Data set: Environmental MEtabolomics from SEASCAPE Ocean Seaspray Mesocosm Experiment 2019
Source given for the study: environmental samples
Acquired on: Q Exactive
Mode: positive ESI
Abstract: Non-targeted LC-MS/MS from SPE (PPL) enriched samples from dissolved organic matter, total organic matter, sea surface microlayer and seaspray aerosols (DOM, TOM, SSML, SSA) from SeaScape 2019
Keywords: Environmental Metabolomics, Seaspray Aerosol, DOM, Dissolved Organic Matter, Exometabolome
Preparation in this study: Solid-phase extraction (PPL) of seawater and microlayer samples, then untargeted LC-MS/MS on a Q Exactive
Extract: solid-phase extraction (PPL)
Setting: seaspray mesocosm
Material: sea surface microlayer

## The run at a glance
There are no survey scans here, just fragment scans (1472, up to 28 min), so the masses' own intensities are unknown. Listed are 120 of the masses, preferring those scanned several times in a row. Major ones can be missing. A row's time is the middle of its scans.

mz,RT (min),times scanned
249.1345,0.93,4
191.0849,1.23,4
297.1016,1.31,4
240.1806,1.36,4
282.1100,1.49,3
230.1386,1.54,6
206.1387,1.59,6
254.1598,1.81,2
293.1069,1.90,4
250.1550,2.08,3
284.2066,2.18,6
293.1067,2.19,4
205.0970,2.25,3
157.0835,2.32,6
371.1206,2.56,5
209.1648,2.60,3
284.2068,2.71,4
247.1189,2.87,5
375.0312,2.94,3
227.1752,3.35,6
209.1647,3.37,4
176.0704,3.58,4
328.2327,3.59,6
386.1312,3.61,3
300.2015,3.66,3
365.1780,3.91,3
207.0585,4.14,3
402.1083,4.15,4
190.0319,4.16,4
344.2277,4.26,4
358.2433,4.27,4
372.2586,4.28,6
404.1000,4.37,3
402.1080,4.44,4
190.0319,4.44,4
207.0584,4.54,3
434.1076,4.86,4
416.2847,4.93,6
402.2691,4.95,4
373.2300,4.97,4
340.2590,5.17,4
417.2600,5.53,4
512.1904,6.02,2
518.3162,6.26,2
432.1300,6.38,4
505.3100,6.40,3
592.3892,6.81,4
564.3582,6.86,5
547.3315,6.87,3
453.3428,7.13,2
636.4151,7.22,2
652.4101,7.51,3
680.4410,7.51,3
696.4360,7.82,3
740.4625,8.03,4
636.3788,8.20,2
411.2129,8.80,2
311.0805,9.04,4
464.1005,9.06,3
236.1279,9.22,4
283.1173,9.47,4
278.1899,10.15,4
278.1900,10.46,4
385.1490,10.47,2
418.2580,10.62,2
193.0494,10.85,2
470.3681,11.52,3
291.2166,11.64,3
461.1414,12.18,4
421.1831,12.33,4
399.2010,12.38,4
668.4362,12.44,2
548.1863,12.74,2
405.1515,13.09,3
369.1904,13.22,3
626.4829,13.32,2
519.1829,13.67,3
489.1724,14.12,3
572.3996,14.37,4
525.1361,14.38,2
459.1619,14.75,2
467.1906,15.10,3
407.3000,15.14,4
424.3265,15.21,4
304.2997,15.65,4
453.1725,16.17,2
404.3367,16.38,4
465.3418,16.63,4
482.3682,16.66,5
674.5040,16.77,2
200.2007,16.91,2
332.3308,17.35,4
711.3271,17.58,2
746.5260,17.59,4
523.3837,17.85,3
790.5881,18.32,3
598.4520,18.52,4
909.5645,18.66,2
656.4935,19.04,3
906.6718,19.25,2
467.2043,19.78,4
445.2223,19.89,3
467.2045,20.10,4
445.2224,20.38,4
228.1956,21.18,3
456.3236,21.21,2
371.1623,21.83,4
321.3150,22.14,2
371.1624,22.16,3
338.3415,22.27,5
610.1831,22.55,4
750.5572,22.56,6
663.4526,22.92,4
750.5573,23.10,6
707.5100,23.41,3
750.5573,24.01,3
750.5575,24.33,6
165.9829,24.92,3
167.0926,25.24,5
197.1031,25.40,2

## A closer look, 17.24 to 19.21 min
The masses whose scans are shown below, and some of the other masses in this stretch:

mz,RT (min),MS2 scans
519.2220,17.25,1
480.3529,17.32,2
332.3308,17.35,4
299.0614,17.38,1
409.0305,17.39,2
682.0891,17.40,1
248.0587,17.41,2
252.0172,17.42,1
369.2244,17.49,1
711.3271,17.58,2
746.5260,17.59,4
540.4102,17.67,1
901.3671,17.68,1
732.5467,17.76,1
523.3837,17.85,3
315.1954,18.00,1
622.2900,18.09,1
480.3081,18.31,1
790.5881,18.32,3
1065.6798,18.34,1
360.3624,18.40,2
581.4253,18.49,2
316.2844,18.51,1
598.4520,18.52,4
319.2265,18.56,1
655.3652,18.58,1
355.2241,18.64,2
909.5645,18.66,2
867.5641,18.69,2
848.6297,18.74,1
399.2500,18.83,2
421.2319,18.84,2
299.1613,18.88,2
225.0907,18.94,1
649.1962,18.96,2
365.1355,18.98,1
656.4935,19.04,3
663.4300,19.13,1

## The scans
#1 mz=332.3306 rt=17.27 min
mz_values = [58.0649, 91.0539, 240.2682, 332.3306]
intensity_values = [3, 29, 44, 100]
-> [M]+ of C23H42N: Benzyl-dimethyl-tetradecylammonium, CCCCCCCCCCCCCC[N+](C)(C)Cc1ccccc1, or an isomer much like it. Class: Benzene and substituted derivatives.
Peak formulas, by exact mass:
58.0649 C3H8N+
91.0539 C7H7+
240.2682 C16H34N+ loss of C7H8
332.3306 C23H42N+ (precursor)

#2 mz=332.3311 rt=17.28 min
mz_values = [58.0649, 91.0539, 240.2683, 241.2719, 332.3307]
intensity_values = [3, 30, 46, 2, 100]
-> [M]+ of C23H42N: Benzyl-dimethyl-tetradecylammonium, CCCCCCCCCCCCCC[N+](C)(C)Cc1ccccc1, or an isomer much like it. Class: Benzene and substituted derivatives.
Peak formulas, by exact mass:
58.0649 C3H8N+
91.0539 C7H7+
240.2683 C16H34N+ loss of C7H8
332.3307 C23H42N+ (precursor)

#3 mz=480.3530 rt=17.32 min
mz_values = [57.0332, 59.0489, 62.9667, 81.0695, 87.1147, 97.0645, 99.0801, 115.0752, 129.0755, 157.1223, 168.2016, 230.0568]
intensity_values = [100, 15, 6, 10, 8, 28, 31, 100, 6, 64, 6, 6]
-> C24H50NO8+; most likely C24H46O8 as [M+NH4]+. No structure assigned.
Peak formulas, by exact mass:
57.0332 C3H5O+
59.0489 C3H7O+
81.0695 C6H9+
97.0645 C6H9O+
99.0801 C6H11O+
115.0752 C6H11O2+
157.1223 C9H17O2+

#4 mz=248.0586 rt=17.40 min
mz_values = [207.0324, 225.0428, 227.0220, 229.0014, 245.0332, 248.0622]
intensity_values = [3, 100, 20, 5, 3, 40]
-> Reads as siloxane background ion.

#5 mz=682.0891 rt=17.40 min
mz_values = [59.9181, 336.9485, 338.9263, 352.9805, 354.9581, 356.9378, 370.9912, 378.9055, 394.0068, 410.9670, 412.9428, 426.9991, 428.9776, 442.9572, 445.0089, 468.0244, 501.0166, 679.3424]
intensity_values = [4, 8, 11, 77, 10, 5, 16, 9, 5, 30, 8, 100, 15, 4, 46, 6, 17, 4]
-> Tentative formulas, best first: C19H30N3O20P2+ 0.12.

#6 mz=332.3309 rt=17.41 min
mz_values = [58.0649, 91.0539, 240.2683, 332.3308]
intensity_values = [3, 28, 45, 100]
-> [M]+ of C23H42N: Benzyl-dimethyl-tetradecylammonium, CCCCCCCCCCCCCC[N+](C)(C)Cc1ccccc1, or an isomer much like it. Class: Benzene and substituted derivatives.
Peak formulas, by exact mass:
58.0649 C3H8N+
91.0539 C7H7+
240.2683 C16H34N+ loss of C7H8
332.3308 C23H42N+ (precursor)

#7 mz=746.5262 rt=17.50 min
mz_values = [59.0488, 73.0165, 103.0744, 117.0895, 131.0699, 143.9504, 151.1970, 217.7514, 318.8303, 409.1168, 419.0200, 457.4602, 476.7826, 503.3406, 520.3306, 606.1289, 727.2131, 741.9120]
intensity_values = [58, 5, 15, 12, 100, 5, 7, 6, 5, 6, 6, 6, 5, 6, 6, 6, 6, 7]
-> Small ions: 131.0699 C6H11O3+, 59.0488 C3H7O+.

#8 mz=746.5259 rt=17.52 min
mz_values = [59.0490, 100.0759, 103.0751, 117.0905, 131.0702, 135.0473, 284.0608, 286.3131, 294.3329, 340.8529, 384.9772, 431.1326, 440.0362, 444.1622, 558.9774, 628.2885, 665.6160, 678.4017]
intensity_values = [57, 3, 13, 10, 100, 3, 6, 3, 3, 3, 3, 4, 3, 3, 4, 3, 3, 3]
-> C36H76NO14+; most likely C36H72O14 as [M+NH4]+. No structure assigned. Class: Organooxygen compounds.
Candidates for C36H72O14 [M+NH4]+, with the chance of each:
CC(O)COC(C)COC(C)COC(C)COC(C)COC(C)COC(C)COC(C)COC(C)COC(C)COC(C)COCCC(=O)O: 0.16
not listed: 0.84
Peak formulas, by exact mass:
59.0490 C3H7O+
103.0751 C5H11O2+
117.0905 C6H13O2+
131.0702 C6H11O3+
284.0608 C8H14NO10+

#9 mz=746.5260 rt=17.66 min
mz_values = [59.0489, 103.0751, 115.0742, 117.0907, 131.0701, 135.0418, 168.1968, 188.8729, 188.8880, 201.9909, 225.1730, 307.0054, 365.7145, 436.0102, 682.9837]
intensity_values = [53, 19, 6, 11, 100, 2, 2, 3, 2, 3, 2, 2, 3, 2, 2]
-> C36H76NO14+; most likely C36H72O14 as [M+NH4]+. No structure assigned. Class: Organooxygen compounds.
Candidates for C36H72O14 [M+NH4]+, with the chance of each:
CC(O)COC(C)COC(C)COC(C)COC(C)COC(C)COC(C)COC(C)COC(C)COC(C)COC(C)COCCC(=O)O: 0.16
not listed: 0.84
Peak formulas, by exact mass:
59.0489 C3H7O+
103.0751 C5H11O2+
115.0742 C6H11O2+
117.0907 C6H13O2+
131.0701 C6H11O3+

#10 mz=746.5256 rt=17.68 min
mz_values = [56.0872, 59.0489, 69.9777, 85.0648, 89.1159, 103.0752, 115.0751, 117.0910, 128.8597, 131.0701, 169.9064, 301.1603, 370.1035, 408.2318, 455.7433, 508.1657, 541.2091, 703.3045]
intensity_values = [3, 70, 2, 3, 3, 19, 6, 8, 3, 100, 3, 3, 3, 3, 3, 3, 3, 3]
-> C36H76NO14+; most likely C36H72O14 as [M+NH4]+. No structure assigned. Class: Organooxygen compounds.
Candidates for C36H72O14 [M+NH4]+, with the chance of each:
CC(O)COC(C)COC(C)COC(C)COC(C)COC(C)COC(C)COC(C)COC(C)COC(C)COC(C)COCCC(=O)O: 0.16
not listed: 0.84
Peak formulas, by exact mass:
59.0489 C3H7O+
103.0752 C5H11O2+
115.0751 C6H11O2+
117.0910 C6H13O2+
131.0701 C6H11O3+

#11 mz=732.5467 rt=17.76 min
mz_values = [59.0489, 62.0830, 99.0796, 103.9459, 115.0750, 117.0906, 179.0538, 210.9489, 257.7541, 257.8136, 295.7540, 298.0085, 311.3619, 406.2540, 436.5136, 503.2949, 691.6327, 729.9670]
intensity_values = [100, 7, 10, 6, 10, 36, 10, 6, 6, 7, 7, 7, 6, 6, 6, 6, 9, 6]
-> Likely PPG (12), CC(O)COC(C)COC(C)COC(C)COC(C)COC(C)COC(C)COC(C)COC(C)COC(C)COC(C)COC(C)CO (C36H74O13, [M+NH4]+). Class: Organooxygen compounds.
Candidates for C36H74O13 [M+NH4]+, with the chance of each:
PPG (12), CC(O)COC(C)COC(C)COC(C)COC(C)COC(C)COC(C)COC(C)COC(C)COC(C)COC(C)COC(C)CO: 0.83
not listed: 0.17
Peak formulas, by exact mass:
59.0489 C3H7O+
99.0796 C6H11O+
115.0750 C6H11O2+
117.0906 C6H13O2+
179.0538 C6H11O6+

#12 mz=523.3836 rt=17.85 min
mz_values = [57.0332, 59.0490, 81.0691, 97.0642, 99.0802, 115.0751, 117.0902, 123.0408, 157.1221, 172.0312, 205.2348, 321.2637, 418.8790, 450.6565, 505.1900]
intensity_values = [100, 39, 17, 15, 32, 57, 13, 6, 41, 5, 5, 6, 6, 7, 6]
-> C27H55O9+; most likely C27H54O9 as [M+H]+. No structure assigned. Class: Organooxygen compounds.
Candidates, with the chance of each:
PPG (9), CC(O)COC(C)COC(C)COC(C)COC(C)COC(C)COC(C)COC(C)COC(C)CO as [M+H-H2O]+: 0.16
C=CCOCC(C)OCC(C)OCC(C)OCC(C)OCC(C)OCC(C)OCC(C)OCC(C)O as [M+H]+ (in silico): 0.14
C=CCOC(C)COC(C)COC(C)COC(C)COC(C)COC(C)COC(C)COC(C)CO as [M+H]+ (in silico): 0.03
not listed: 0.67
Peak formulas, by exact mass:
57.0332 C3H5O+
59.0490 C3H7O+
81.0691 C6H9+
97.0642 C6H9O+
99.0802 C6H11O+
115.0751 C6H11O2+
117.0902 C6H13O2+
157.1221 C9H17O2+
321.2637 C17H37O5+

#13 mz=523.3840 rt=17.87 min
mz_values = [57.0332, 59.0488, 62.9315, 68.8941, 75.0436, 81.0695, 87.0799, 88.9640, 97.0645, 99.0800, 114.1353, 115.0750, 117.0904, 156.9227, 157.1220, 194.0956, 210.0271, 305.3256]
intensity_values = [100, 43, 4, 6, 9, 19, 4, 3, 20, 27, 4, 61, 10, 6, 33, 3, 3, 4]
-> C27H55O9+; most likely C27H54O9 as [M+H]+. No structure assigned. Class: Organooxygen compounds.
Candidates, with the chance of each:
PPG (9), CC(O)COC(C)COC(C)COC(C)COC(C)COC(C)COC(C)COC(C)COC(C)CO as [M+H-H2O]+: 0.16
C=CCOCC(C)OCC(C)OCC(C)OCC(C)OCC(C)OCC(C)OCC(C)OCC(C)O as [M+H]+ (in silico): 0.14
C=CCOC(C)COC(C)COC(C)COC(C)COC(C)COC(C)COC(C)COC(C)CO as [M+H]+ (in silico): 0.03
not listed: 0.67
Peak formulas, by exact mass:
57.0332 C3H5O+
59.0488 C3H7O+
75.0436 C3H7O2+
81.0695 C6H9+
97.0645 C6H9O+
99.0800 C6H11O+
115.0750 C6H11O2+
117.0904 C6H13O2+
157.1220 C9H17O2+

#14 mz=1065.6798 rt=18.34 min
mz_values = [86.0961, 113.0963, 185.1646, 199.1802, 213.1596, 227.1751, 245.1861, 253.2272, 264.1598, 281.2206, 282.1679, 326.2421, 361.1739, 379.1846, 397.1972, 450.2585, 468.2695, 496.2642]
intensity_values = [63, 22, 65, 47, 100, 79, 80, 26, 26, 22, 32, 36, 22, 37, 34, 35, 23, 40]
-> Ion formula probably C53H93N8O14+.
Peak formulas, by exact mass:
86.0961 C5H12N+
113.0963 C7H13O+
185.1646 C10H21N2O+
199.1802 C11H23N2O+
213.1596 C11H21N2O2+
227.1751 C12H23N2O2+
245.1861 C12H25N2O3+
253.2272 C15H29N2O+
264.1598 C15H22NO3+
282.1679 C13H22N4O3+•
326.2421 C17H32N3O3+
361.1739 C19H25N2O5+
379.1846 C19H27N2O6+

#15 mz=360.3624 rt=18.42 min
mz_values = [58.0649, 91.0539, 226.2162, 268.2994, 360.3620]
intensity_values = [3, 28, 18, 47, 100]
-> Ion formula C25H46N+; adduct and structure open. Class: Benzene and substituted derivatives.
Peak formulas, by exact mass:
58.0649 C3H8N+
91.0539 C7H7+
268.2994 C18H38N+ loss of C7H8
360.3620 C25H46N+ (precursor)

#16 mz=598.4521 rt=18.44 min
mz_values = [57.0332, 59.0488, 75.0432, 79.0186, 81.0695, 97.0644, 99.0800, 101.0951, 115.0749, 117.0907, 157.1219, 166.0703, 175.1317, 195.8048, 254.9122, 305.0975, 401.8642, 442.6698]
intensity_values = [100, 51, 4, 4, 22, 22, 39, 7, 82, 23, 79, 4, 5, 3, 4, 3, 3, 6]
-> C30H64NO10+; most likely C30H60O10 as [M+NH4]+. No structure assigned. Class: Organooxygen compounds.
Candidates for C30H60O10 [M+NH4]+, with the chance of each:
C=CCOCC(C)OCC(C)OCC(C)OCC(C)OCC(C)OCC(C)OCC(C)OCC(C)OCC(C)O (in silico): 0.18
C=CCOC(C)COC(C)COC(C)COC(C)COC(C)COC(C)COC(C)COC(C)COC(C)CO (in silico): 0.05
not listed: 0.77
Peak formulas, by exact mass:
57.0332 C3H5O+
59.0488 C3H7O+
81.0695 C6H9+
97.0644 C6H9O+
99.0800 C6H11O+
101.0951 C6H13O+
115.0749 C6H11O2+
117.0907 C6H13O2+
157.1219 C9H17O2+
175.1317 C9H19O3+

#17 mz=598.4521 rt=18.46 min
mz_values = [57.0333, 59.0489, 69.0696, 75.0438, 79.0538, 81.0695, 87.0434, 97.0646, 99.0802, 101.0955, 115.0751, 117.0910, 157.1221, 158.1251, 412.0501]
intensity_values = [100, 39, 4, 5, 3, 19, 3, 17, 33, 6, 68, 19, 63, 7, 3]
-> C30H64NO10+; most likely C30H60O10 as [M+NH4]+. No structure assigned. Class: Organooxygen compounds.
Candidates for C30H60O10 [M+NH4]+, with the chance of each:
C=CCOCC(C)OCC(C)OCC(C)OCC(C)OCC(C)OCC(C)OCC(C)OCC(C)OCC(C)O (in silico): 0.18
C=CCOC(C)COC(C)COC(C)COC(C)COC(C)COC(C)COC(C)COC(C)COC(C)CO (in silico): 0.05
not listed: 0.77
Peak formulas, by exact mass:
57.0333 C3H5O+
59.0489 C3H7O+
75.0438 C3H7O2+
81.0695 C6H9+
97.0646 C6H9O+
99.0802 C6H11O+
101.0955 C6H13O+
115.0751 C6H11O2+
117.0910 C6H13O2+
157.1221 C9H17O2+

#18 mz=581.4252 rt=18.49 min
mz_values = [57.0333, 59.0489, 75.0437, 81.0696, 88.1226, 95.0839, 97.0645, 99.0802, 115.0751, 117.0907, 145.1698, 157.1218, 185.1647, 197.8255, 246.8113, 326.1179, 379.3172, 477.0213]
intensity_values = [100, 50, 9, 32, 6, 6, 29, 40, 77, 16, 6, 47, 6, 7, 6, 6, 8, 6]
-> Elutes with scan 16, and the two masses fit one molecule, C30H60O10, as [M+NH4]+ there and [M+H]+ here. The ion is then C30H61O10+.
Candidates, with the chance of each:
C=CCOCC(C)OCC(C)OCC(C)OCC(C)OCC(C)OCC(C)OCC(C)OCC(C)OCC(C)O as [M+H]+ (in silico): 0.09
PPG (10), CC(O)COC(C)COC(C)COC(C)COC(C)COC(C)COC(C)COC(C)COC(C)COC(C)CO as [M+H-H2O]+: 0.09
C=CCOC(C)COC(C)COC(C)COC(C)COC(C)COC(C)COC(C)COC(C)COC(C)CO as [M+H]+ (in silico): 0.05
C=CCOCC(C)OCC(C)OCC(C)OCC(C)O as [2M+H]+: 0.05
not listed: 0.72
Peak formulas, by exact mass:
57.0333 C3H5O+
59.0489 C3H7O+
75.0437 C3H7O2+
81.0696 C6H9+
97.0645 C6H9O+
99.0802 C6H11O+
115.0751 C6H11O2+
117.0907 C6H13O2+
157.1218 C9H17O2+

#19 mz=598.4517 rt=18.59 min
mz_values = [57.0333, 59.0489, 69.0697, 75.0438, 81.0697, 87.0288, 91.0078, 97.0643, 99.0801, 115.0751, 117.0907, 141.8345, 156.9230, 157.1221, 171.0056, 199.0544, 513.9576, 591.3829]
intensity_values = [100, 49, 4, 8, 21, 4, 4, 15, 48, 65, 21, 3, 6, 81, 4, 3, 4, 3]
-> C30H64NO10+; most likely C30H60O10 as [M+NH4]+. No structure assigned. Class: Organooxygen compounds.
Candidates for C30H60O10 [M+NH4]+, with the chance of each:
C=CCOCC(C)OCC(C)OCC(C)OCC(C)OCC(C)OCC(C)OCC(C)OCC(C)OCC(C)O (in silico): 0.18
C=CCOC(C)COC(C)COC(C)COC(C)COC(C)COC(C)COC(C)COC(C)COC(C)CO (in silico): 0.05
not listed: 0.77
Peak formulas, by exact mass:
57.0333 C3H5O+
59.0489 C3H7O+
75.0438 C3H7O2+
81.0697 C6H9+
97.0643 C6H9O+
99.0801 C6H11O+
115.0751 C6H11O2+
117.0907 C6H13O2+
157.1221 C9H17O2+

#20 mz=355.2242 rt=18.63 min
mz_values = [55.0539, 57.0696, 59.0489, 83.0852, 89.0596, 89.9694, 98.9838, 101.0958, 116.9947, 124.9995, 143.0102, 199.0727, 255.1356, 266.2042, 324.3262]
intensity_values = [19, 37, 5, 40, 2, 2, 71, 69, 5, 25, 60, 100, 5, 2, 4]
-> C16H36O6P+; most likely C16H35O6P as [M+H]+. No structure assigned. Class: Organic phosphoric acids and derivatives.
Candidates for C16H35O6P [M+H]+, with the chance of each:
CCCCOCCOP(=O)(OCCCC)OCCOCCCC (in silico): 0.22
not listed: 0.78
Peak formulas, by exact mass:
55.0539 C4H7+
57.0696 C4H9+
59.0489 C3H7O+
83.0852 C6H11+
98.9838 H4O4P+
101.0958 C6H13O+
124.9995 C2H6O4P+
143.0102 C2H8O5P+
199.0727 C6H16O5P+
255.1356 C10H24O5P+

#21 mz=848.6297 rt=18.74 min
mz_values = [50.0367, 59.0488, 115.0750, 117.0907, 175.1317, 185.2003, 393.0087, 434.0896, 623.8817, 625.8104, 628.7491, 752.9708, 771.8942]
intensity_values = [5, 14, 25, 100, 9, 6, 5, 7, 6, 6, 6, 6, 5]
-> Tentatively CC(O)COC(C)COC(C)COC(C)COC(C)COC(C)COC(C)COC(C)COC(C)COC(C)COC(C)COC(C)COC(C)COC(C)CO (C42H86O15, [M+NH4]+). Class: Organooxygen compounds.
Candidates for C42H86O15 [M+NH4]+, with the chance of each:
CC(O)COC(C)COC(C)COC(C)COC(C)COC(C)COC(C)COC(C)COC(C)COC(C)COC(C)COC(C)COC(C)COC(C)CO: 0.66
not listed: 0.34
Peak formulas, by exact mass:
59.0488 C3H7O+
115.0750 C6H11O2+
117.0907 C6H13O2+
175.1317 C9H19O3+

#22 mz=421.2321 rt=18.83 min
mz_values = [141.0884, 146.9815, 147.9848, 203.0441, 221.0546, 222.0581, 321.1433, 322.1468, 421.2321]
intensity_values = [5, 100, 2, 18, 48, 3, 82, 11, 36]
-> C18H39NaO7P+; most likely C18H39O7P as [M+Na]+. No structure assigned. Class: Organic phosphoric acids and derivatives.
Candidates for C18H39O7P [M+Na]+, with the chance of each:
Tri(butoxyethyl)phosphate, CCCCOCCOP(=O)(OCCOCCCC)OCCOCCCC: 0.17
not listed: 0.83
Peak formulas, by exact mass:
141.0884 C6H14NaO2+
146.9815 C2H5NaO4P+
203.0441 C6H13NaO4P+
221.0546 C6H15NaO5P+
321.1433 C12H27NaO6P+
421.2321 C18H39NaO7P+ (precursor)

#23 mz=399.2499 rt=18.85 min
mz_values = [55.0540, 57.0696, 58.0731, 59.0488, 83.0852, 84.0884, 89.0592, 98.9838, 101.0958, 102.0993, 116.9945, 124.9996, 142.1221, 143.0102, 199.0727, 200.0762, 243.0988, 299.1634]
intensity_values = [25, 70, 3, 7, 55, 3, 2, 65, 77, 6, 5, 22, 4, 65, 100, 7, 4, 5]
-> Comes out with scan 22, and together they fit one molecule, C18H39O7P, as [M+Na]+ there and [M+H]+ here. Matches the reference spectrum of Tri(butoxyethyl)phosphate. Formula C18H39O7P, ion [M+H]+, structure CCCCOCCOP(=O)(OCCOCCCC)OCCOCCCC. Compound class: Organic phosphoric acids and derivatives.
Peak formulas, by exact mass:
55.0540 C4H7+
57.0696 C4H9+
59.0488 C3H7O+
83.0852 C6H11+
89.0592 C4H9O2+
98.9838 H4O4P+
101.0958 C6H13O+
124.9996 C2H6O4P+
143.0102 C2H8O5P+
199.0727 C6H16O5P+
243.0988 C8H20O6P+

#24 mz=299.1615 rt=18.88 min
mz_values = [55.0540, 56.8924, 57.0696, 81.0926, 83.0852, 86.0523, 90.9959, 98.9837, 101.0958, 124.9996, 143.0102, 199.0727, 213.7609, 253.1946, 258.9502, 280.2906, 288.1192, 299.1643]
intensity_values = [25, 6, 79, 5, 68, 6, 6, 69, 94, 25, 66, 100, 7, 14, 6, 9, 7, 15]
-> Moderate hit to Bis(2-butoxyethyl) hydrogen phosphate, CCCCOCCOP(=O)(O)OCCOCCCC; C12H27O6P as [M+H]+. The formula is firmer than the structure.
Peak formulas, by exact mass:
55.0540 C4H7+
57.0696 C4H9+
83.0852 C6H11+
98.9837 H4O4P+
101.0958 C6H13O+
143.0102 C2H8O5P+
199.0727 C6H16O5P+
299.1643 C12H28O6P+ (precursor)

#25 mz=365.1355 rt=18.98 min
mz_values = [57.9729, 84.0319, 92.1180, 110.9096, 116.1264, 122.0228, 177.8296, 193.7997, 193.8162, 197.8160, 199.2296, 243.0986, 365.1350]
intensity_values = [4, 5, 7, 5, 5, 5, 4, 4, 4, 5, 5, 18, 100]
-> Ion formula probably C20H22NaO5+. This scan alone may not settle the call.

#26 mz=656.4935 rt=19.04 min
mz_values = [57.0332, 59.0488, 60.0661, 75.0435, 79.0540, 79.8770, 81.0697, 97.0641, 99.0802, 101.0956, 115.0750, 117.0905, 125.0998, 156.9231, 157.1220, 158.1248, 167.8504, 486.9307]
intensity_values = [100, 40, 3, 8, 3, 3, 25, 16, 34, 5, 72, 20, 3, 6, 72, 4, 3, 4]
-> C33H70NO11+; most likely C33H66O11 as [M+NH4]+. No structure assigned. Class: Organooxygen compounds.
Candidates for C33H66O11 [M+NH4]+, with the chance of each:
C=CCOCC(C)OCC(C)OCC(C)OCC(C)OCC(C)OCC(C)OCC(C)OCC(C)OCC(C)OCC(C)O (in silico): 0.10
C=CCOC(C)COC(C)COC(C)COC(C)COC(C)COC(C)COC(C)COC(C)COC(C)COC(C)CO (in silico): 0.08
CCC(C)(C)C(=O)OCC(C)OCC(C)OCC(C)OCC(C)OCC(C)OCC(C)OCC(C)OCC(C)OCC(C)O: 0.03
C=CCOCCCOCCCOCCCOCCCOCCCOCCCOCCCOCCCOCCCOCC(C)O: 0.03
not listed: 0.76
Peak formulas, by exact mass:
57.0332 C3H5O+
59.0488 C3H7O+
75.0435 C3H7O2+
81.0697 C6H9+
97.0641 C6H9O+
99.0802 C6H11O+
101.0956 C6H13O+
115.0750 C6H11O2+
117.0905 C6H13O2+
157.1220 C9H17O2+

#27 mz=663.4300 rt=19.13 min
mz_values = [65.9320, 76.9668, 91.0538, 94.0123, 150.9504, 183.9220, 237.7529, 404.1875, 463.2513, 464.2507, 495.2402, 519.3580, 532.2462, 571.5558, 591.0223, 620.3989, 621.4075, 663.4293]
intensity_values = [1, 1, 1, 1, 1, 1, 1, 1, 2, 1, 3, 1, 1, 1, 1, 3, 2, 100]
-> Ion formula probably C32H64NaO12+. Another ion of the same compound would help confirm this.

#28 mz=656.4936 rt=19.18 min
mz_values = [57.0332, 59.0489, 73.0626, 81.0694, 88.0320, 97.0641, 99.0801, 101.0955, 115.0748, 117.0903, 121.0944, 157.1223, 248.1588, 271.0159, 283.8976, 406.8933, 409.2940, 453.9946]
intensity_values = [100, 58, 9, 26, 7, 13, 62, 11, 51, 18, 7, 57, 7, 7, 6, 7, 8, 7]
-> C33H70NO11+; most likely C33H66O11 as [M+NH4]+. No structure assigned. Class: Organooxygen compounds.
Candidates for C33H66O11 [M+NH4]+, with the chance of each:
C=CCOCC(C)OCC(C)OCC(C)OCC(C)OCC(C)OCC(C)OCC(C)OCC(C)OCC(C)OCC(C)O (in silico): 0.10
C=CCOC(C)COC(C)COC(C)COC(C)COC(C)COC(C)COC(C)COC(C)COC(C)COC(C)CO (in silico): 0.08
CCC(C)(C)C(=O)OCC(C)OCC(C)OCC(C)OCC(C)OCC(C)OCC(C)OCC(C)OCC(C)OCC(C)O: 0.03
C=CCOCCCOCCCOCCCOCCCOCCCOCCCOCCCOCCCOCCCOCC(C)O: 0.03
not listed: 0.76
Peak formulas, by exact mass:
57.0332 C3H5O+
59.0489 C3H7O+
81.0694 C6H9+
97.0641 C6H9O+
99.0801 C6H11O+
101.0955 C6H13O+
115.0748 C6H11O2+
117.0903 C6H13O2+
157.1223 C9H17O2+

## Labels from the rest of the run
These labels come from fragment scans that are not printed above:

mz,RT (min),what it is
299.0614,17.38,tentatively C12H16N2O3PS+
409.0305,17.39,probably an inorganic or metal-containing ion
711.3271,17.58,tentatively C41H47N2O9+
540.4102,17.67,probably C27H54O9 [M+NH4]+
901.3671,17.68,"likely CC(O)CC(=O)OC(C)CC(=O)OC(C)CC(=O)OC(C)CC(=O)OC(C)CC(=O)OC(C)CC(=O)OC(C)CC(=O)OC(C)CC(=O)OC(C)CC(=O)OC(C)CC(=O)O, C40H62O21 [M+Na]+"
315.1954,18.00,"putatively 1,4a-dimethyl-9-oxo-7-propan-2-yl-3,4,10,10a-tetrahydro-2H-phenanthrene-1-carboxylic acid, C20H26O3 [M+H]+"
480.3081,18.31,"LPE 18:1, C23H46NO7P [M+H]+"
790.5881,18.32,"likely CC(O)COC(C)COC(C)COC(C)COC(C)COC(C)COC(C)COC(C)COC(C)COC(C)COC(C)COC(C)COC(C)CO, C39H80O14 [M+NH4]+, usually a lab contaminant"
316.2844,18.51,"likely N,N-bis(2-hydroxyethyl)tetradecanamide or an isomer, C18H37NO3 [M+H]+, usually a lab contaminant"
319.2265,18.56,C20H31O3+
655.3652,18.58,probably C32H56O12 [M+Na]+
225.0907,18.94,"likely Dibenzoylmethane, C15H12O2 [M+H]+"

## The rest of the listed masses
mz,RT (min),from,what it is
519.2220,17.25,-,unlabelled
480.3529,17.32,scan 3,probably C24H46O8 [M+NH4]+
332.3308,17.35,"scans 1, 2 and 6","Benzyl-dimethyl-tetradecylammonium or an isomer, C23H42N [M]+, usually a lab contaminant"
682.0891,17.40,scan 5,unlabelled
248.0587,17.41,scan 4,probably a siloxane background ion
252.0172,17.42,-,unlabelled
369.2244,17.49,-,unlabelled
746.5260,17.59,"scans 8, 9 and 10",probably C36H72O14 [M+NH4]+
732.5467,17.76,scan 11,"likely PPG (12), C36H74O13 [M+NH4]+, usually a lab contaminant"
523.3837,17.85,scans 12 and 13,probably C27H54O9 [M+H]+
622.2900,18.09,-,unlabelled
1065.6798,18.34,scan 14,tentatively C53H93N8O14+
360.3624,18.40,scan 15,C25H46N+
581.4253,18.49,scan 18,probably C30H60O10 [M+H]+
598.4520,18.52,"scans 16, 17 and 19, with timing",probably [M+NH4]+ of the molecule that gives 581.4253 (C30H60O10)
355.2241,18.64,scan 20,probably C16H35O6P [M+H]+
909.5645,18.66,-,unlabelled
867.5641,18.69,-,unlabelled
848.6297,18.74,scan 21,"tentatively CC(O)COC(C)COC(C)COC(C)COC(C)COC(C)COC(C)COC(C)COC(C)COC(C)COC(C)COC(C)COC(C)COC(C)CO, C42H86O15 [M+NH4]+, usually a lab contaminant"
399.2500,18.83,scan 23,"putatively Tri(butoxyethyl)phosphate, C18H39O7P [M+H]+, usually a lab contaminant"
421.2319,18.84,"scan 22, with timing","probably [M+Na]+ of the molecule that gives 399.2500 (putatively Tri(butoxyethyl)phosphate), usually a lab contaminant"
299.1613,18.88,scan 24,"tentatively Bis(2-butoxyethyl) hydrogen phosphate or an isomer, C12H27O6P [M+H]+, usually a lab contaminant"
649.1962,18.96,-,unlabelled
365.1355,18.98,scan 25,tentatively C20H22NaO5+
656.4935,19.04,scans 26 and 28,probably C33H66O11 [M+NH4]+
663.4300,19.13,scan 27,tentatively C32H64NaO12+

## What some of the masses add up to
- At 18.49 min, 2 masses probably come from one molecule, C30H60O10: 581.4253 [M+H]+ and 598.4520 [M+NH4]+.
- At 18.83 min, 2 masses probably come from one molecule, putatively Tri(butoxyethyl)phosphate (C18H39O7P), usually a lab contaminant: 399.2500 [M+H]+ and 421.2319 [M+Na]+.